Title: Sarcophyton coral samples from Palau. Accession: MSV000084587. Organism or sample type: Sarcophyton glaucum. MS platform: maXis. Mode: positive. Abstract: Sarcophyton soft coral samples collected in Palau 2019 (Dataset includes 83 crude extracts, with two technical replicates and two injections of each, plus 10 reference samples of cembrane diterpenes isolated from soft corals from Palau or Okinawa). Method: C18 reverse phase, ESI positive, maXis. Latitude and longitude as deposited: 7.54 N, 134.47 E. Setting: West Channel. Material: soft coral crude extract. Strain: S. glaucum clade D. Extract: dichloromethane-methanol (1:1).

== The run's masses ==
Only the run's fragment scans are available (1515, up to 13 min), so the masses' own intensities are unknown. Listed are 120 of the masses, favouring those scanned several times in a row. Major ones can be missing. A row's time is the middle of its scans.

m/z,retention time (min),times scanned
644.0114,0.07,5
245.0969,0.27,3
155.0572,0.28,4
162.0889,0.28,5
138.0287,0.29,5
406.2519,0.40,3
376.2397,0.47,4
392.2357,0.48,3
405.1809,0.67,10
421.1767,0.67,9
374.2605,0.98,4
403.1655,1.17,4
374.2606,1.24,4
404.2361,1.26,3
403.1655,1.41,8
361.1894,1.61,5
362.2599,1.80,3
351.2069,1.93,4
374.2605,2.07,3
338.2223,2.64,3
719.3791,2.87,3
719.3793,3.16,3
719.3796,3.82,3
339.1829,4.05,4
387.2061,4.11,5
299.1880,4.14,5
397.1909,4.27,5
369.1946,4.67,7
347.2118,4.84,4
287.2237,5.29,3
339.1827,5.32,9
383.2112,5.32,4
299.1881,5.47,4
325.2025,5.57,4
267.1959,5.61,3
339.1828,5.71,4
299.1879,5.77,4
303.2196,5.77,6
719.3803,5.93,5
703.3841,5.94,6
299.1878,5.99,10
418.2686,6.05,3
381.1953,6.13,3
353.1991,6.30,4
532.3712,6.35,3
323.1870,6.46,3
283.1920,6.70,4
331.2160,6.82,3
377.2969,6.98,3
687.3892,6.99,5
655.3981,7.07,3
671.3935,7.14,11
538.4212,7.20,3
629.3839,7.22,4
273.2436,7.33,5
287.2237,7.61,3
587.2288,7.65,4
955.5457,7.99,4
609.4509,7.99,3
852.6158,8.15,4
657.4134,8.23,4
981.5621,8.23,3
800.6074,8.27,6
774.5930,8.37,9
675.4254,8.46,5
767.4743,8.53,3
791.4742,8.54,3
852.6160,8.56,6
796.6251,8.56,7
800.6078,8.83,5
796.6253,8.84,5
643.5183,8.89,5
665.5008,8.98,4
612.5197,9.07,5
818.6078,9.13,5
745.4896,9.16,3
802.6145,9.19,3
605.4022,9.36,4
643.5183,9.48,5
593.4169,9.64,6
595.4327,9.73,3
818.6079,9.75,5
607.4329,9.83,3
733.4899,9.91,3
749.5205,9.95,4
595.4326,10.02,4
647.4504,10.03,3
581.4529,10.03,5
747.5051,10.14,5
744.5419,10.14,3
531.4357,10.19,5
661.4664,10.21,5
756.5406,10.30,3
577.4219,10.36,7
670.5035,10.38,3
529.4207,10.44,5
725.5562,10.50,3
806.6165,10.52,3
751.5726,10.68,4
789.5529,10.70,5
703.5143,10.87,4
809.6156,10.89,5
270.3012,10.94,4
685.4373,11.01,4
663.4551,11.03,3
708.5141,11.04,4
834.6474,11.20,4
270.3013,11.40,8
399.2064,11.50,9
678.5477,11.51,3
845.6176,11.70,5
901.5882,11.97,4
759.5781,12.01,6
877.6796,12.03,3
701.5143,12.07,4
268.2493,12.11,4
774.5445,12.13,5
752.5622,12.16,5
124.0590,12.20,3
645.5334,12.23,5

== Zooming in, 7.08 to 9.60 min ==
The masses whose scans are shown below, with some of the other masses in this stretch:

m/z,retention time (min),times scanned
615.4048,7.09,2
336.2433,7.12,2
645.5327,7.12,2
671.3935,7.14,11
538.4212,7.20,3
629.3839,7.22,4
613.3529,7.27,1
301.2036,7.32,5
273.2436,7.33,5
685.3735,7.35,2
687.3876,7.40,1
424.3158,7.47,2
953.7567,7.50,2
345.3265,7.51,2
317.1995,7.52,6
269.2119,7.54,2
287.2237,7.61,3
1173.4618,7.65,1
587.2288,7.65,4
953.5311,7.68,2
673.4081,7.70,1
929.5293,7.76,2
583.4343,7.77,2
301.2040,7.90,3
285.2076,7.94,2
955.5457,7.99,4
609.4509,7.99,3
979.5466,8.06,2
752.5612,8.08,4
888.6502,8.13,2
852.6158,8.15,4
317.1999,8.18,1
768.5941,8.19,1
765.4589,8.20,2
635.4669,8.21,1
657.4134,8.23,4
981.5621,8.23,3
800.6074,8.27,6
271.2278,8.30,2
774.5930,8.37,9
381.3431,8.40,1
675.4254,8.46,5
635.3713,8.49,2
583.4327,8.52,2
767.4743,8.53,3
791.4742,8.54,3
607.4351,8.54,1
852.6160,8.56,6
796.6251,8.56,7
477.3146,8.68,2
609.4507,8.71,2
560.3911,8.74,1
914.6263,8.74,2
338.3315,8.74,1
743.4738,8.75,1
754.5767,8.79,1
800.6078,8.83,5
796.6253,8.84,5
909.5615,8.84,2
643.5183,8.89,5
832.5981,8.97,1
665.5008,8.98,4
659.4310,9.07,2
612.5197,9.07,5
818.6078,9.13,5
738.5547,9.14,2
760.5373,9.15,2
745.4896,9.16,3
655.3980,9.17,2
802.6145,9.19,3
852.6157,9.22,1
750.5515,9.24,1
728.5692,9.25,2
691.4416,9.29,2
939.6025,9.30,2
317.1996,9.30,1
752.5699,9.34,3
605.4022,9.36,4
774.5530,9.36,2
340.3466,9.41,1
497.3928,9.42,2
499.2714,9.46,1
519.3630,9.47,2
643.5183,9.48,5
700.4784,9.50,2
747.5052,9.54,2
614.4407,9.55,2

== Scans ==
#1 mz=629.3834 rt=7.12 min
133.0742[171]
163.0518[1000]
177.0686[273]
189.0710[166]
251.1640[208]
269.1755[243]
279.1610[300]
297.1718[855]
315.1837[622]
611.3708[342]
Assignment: Precursor loses H2O to 611.3708.

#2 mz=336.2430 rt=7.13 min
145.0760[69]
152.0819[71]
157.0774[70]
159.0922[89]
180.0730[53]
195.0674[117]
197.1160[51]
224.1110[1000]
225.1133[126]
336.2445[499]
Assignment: Low-mass fragments fit 159.0922 C10H11N2+, 145.0760 C9H9N2+.

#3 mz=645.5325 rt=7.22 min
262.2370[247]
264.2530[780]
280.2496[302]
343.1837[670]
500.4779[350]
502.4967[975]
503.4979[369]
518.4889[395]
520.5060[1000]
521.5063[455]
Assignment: Unknown.

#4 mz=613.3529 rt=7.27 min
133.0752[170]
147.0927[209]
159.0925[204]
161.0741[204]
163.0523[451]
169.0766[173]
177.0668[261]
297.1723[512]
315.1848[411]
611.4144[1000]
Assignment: Low-mass fragments fit 169.0766 C11H9N2+.

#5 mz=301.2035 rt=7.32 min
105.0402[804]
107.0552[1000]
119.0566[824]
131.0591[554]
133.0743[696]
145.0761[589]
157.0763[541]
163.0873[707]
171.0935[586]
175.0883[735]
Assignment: Low-mass fragments fit 157.0763 C10H9N2+, 145.0761 C9H9N2+.

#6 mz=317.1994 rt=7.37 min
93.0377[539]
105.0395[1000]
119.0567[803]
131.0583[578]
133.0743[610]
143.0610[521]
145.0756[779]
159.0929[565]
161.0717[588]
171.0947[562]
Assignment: Low-mass fragments fit 145.0756 C9H9N2+, 143.0610 C9H7N2+.

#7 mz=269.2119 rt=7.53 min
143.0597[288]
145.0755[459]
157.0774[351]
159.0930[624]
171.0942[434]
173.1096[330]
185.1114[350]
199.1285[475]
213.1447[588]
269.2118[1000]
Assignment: Unassigned.

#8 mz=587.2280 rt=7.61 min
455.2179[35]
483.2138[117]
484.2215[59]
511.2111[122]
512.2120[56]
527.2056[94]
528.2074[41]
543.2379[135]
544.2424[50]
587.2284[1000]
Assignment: Precursor loses CO2 to 543.2379, C2H4O2 to 527.2056. Candidate ion formulas, none certain: C26H39N2O11S+, score 0.43.

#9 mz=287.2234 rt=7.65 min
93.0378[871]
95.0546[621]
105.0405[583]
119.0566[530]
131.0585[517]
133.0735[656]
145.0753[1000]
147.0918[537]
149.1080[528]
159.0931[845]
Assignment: Low-mass fragments fit 147.0918 C9H11N2+.

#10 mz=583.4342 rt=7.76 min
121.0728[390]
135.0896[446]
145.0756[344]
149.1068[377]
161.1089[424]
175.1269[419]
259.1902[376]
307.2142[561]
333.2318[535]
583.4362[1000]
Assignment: Low-mass fragments fit 149.1068 C9H13N2+, 145.0756 C9H9N2+.

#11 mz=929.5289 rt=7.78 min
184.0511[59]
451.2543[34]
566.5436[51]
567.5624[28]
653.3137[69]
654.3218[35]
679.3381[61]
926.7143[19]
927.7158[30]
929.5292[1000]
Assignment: No annotation.

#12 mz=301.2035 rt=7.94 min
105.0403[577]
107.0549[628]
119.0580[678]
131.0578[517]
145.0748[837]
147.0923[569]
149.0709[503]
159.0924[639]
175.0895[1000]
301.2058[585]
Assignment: No annotation.

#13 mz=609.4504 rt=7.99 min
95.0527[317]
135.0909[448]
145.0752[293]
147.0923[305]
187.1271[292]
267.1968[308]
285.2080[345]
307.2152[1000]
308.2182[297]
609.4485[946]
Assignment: No annotation.

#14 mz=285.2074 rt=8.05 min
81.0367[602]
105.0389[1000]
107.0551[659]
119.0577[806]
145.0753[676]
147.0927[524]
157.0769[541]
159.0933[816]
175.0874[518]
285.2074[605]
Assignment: Unassigned.

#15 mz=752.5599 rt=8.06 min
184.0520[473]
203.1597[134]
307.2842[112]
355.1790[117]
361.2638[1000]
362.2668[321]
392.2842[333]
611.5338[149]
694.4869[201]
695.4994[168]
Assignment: Best ion formula, uncertain: C43H79NO7P+. This scan alone may not settle the call.

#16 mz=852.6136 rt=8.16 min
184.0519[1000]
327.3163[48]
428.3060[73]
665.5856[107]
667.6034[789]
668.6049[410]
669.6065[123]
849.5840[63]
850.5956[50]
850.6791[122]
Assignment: Best ion formula, uncertain: C48H87NO9P+.
Assigned peaks: 667.6034: C45H79O3+

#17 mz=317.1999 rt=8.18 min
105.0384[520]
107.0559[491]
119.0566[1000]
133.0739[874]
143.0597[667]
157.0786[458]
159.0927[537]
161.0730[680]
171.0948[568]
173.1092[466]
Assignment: No confident match or formula.

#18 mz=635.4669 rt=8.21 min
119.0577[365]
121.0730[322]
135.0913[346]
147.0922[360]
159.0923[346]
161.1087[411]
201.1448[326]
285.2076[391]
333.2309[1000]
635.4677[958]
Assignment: Low-mass fragments fit 147.0922 C9H11N2+, 135.0913 C8H11N2+.

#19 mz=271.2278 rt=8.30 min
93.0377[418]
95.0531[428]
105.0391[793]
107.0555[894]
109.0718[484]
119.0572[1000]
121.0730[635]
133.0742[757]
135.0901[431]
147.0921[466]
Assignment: Not annotated.

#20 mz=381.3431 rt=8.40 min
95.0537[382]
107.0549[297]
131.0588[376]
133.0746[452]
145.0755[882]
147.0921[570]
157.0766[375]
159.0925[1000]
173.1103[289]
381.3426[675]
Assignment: Low-mass fragments fit 147.0921 C9H11N2+, 145.0755 C9H9N2+.

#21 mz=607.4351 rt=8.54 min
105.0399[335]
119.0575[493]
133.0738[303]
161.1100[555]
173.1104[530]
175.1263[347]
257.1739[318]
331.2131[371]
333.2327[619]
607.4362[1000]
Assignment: Not annotated.

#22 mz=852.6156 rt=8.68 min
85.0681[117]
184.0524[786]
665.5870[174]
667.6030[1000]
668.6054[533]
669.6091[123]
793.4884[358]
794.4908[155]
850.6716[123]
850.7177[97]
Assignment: Best ion formula, uncertain: C48H87NO9P+.
Assigned peaks: 667.6030: C45H79O3+ | 665.5870: C45H77O3+

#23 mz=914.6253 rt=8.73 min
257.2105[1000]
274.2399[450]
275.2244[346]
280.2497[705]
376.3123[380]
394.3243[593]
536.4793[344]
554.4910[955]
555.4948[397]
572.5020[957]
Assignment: No annotation.

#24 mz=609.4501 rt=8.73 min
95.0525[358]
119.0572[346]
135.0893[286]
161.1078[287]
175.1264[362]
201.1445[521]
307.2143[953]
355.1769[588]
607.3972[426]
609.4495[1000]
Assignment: Low-mass fragments fit 161.1078 C10H13N2+.

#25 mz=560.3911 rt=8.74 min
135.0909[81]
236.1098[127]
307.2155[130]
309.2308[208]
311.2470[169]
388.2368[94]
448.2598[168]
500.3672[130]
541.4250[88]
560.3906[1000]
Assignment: No confident match or formula.

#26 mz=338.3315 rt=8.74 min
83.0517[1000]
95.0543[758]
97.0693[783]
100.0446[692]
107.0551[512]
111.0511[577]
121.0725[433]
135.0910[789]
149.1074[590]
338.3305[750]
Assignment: Not annotated.

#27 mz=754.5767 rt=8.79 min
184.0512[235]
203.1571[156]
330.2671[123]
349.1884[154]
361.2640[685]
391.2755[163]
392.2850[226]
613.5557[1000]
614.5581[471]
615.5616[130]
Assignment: Best ion formula, uncertain: C43H81NO7P+.

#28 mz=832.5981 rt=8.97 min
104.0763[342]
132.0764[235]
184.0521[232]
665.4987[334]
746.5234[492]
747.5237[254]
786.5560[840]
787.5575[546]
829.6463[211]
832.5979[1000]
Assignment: Precursor loses C2H6O to 786.5560.

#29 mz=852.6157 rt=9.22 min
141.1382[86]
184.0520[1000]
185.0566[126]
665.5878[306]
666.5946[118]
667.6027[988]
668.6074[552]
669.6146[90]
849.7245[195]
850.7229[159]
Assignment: Best ion formula, uncertain: C48H87NO9P+.
Assigned peaks: 667.6027: C45H79O3+ | 666.5946: C41H81NO3P+ | 665.5878: C45H77O3+

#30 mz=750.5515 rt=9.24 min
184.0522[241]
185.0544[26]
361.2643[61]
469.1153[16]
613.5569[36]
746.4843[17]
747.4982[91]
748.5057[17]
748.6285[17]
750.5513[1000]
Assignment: Likely the lipid HexCer 35:2;O3 (C41H77NO9, [M+Na]+). This ion alone may not settle the call.
Assigned peaks: 750.5513: C41H77NNaO9+ precursor | 184.0522: C12H8O2+•

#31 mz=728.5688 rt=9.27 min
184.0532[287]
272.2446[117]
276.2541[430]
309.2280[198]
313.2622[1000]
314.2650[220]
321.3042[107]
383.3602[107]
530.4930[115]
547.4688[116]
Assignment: Appears at about the same time as scan 30, and the two masses fit one molecule, C41H77NO9, as [M+Na]+ there and [M+H]+ here. Likely the lipid HexCer 35:2;O3 (C41H77NO9, [M+H]+).
Assigned peaks: 530.4930: C35H64NO2+ | 309.2280: C15H33O6+ | 276.2541: C15H34NO3+

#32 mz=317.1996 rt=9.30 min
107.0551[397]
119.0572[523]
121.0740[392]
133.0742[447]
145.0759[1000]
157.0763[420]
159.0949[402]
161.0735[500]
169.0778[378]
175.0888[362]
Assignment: Low-mass fragments fit 157.0763 C10H9N2+, 145.0759 C9H9N2+.

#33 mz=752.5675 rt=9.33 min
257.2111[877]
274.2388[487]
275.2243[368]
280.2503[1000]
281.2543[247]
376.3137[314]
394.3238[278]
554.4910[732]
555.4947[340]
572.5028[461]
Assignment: Best ion formula, uncertain: C43H78NO9+. This ion alone may not settle the call.

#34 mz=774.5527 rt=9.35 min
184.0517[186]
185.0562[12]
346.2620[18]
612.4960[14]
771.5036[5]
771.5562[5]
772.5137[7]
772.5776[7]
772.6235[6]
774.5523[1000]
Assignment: Likely the lipid HexCer 37:4;O3 (C43H77NO9, [M+Na]+). This scan alone may not settle the call.
Assigned peaks: 774.5523: C43H77NNaO9+ precursor | 612.4960: C37H67NNaO4+ | 184.0517: C12H8O2+•

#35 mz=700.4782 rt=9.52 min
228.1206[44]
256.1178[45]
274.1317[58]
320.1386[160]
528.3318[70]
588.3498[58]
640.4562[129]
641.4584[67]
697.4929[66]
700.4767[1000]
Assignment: Best ion formula, uncertain: C41H66NO8+. This scan alone may not settle the call.

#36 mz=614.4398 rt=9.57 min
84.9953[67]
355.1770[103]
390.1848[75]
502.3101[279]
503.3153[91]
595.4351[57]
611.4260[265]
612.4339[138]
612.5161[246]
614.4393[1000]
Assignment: No confident match or formula.

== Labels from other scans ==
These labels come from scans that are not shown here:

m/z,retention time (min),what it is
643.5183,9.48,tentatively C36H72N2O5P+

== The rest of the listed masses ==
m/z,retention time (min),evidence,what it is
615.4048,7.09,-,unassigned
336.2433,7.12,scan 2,unassigned
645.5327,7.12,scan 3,unassigned
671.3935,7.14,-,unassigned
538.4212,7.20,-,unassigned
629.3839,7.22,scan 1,unassigned
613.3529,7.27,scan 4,unassigned
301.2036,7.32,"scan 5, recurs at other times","unassigned (perhaps background, or a peak's tail)"
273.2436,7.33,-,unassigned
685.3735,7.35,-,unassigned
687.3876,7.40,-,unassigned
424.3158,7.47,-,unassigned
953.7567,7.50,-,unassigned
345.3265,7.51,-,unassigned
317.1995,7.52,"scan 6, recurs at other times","unassigned (perhaps background, or a peak's tail)"
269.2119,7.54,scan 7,unassigned
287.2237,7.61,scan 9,unassigned
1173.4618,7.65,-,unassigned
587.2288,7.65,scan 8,unassigned
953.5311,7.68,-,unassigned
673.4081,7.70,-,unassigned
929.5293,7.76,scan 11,unassigned
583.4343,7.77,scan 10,unassigned
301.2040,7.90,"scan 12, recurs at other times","unassigned (perhaps background, or a peak's tail)"
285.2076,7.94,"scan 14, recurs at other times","unassigned (perhaps background, or a peak's tail)"
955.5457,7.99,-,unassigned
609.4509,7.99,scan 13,unassigned
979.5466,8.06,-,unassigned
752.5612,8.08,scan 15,tentatively C43H79NO7P+
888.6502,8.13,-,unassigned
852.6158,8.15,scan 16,tentatively C48H87NO9P+
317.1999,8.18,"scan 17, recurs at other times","unassigned (perhaps background, or a peak's tail)"
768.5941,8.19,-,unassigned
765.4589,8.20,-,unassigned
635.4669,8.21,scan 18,unassigned
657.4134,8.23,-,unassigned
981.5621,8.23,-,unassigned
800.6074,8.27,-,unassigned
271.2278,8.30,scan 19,unassigned
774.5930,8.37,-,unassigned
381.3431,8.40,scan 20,unassigned
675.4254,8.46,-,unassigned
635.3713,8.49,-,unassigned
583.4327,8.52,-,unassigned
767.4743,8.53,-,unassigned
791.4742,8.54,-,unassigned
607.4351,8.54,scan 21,unassigned
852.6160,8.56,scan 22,tentatively C48H87NO9P+
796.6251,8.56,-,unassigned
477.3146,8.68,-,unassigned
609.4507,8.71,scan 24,unassigned
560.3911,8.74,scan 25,unassigned
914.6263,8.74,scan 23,unassigned
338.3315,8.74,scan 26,unassigned
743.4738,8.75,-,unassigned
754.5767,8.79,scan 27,tentatively C43H81NO7P+
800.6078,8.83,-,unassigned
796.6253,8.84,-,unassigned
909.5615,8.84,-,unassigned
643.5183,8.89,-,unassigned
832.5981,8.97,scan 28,unassigned
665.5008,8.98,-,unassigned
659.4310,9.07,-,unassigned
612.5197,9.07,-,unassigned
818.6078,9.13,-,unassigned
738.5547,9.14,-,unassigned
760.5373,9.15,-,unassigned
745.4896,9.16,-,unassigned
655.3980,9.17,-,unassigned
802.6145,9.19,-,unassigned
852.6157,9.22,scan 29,tentatively C48H87NO9P+
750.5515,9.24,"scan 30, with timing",probably [M+Na]+ of the molecule that gives 728.5692 (likely HexCer 35:2;O3)
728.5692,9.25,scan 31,"likely HexCer 35:2;O3, C41H77NO9 [M+H]+"
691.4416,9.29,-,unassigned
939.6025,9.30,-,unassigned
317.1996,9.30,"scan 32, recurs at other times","unassigned (perhaps background, or a peak's tail)"
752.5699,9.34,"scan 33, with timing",probably [M+H]+ of the molecule that gives 774.5530 (likely HexCer 37:4;O3)
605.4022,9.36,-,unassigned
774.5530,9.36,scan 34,"likely HexCer 37:4;O3, C43H77NO9 [M+Na]+"
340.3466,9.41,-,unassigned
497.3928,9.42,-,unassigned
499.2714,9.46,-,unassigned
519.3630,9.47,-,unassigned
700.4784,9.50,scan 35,tentatively C41H66NO8+
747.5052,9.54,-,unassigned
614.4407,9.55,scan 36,unassigned

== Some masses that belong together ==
- At 9.25 min, 2 masses probably come from one molecule, likely HexCer 35:2;O3 (C41H77NO9): 728.5692 [M+H]+ and 750.5515 [M+Na]+.
- At 9.36 min, 2 masses probably come from one molecule, likely HexCer 37:4;O3 (C43H77NO9): 774.5530 [M+Na]+ and 752.5699 [M+H]+.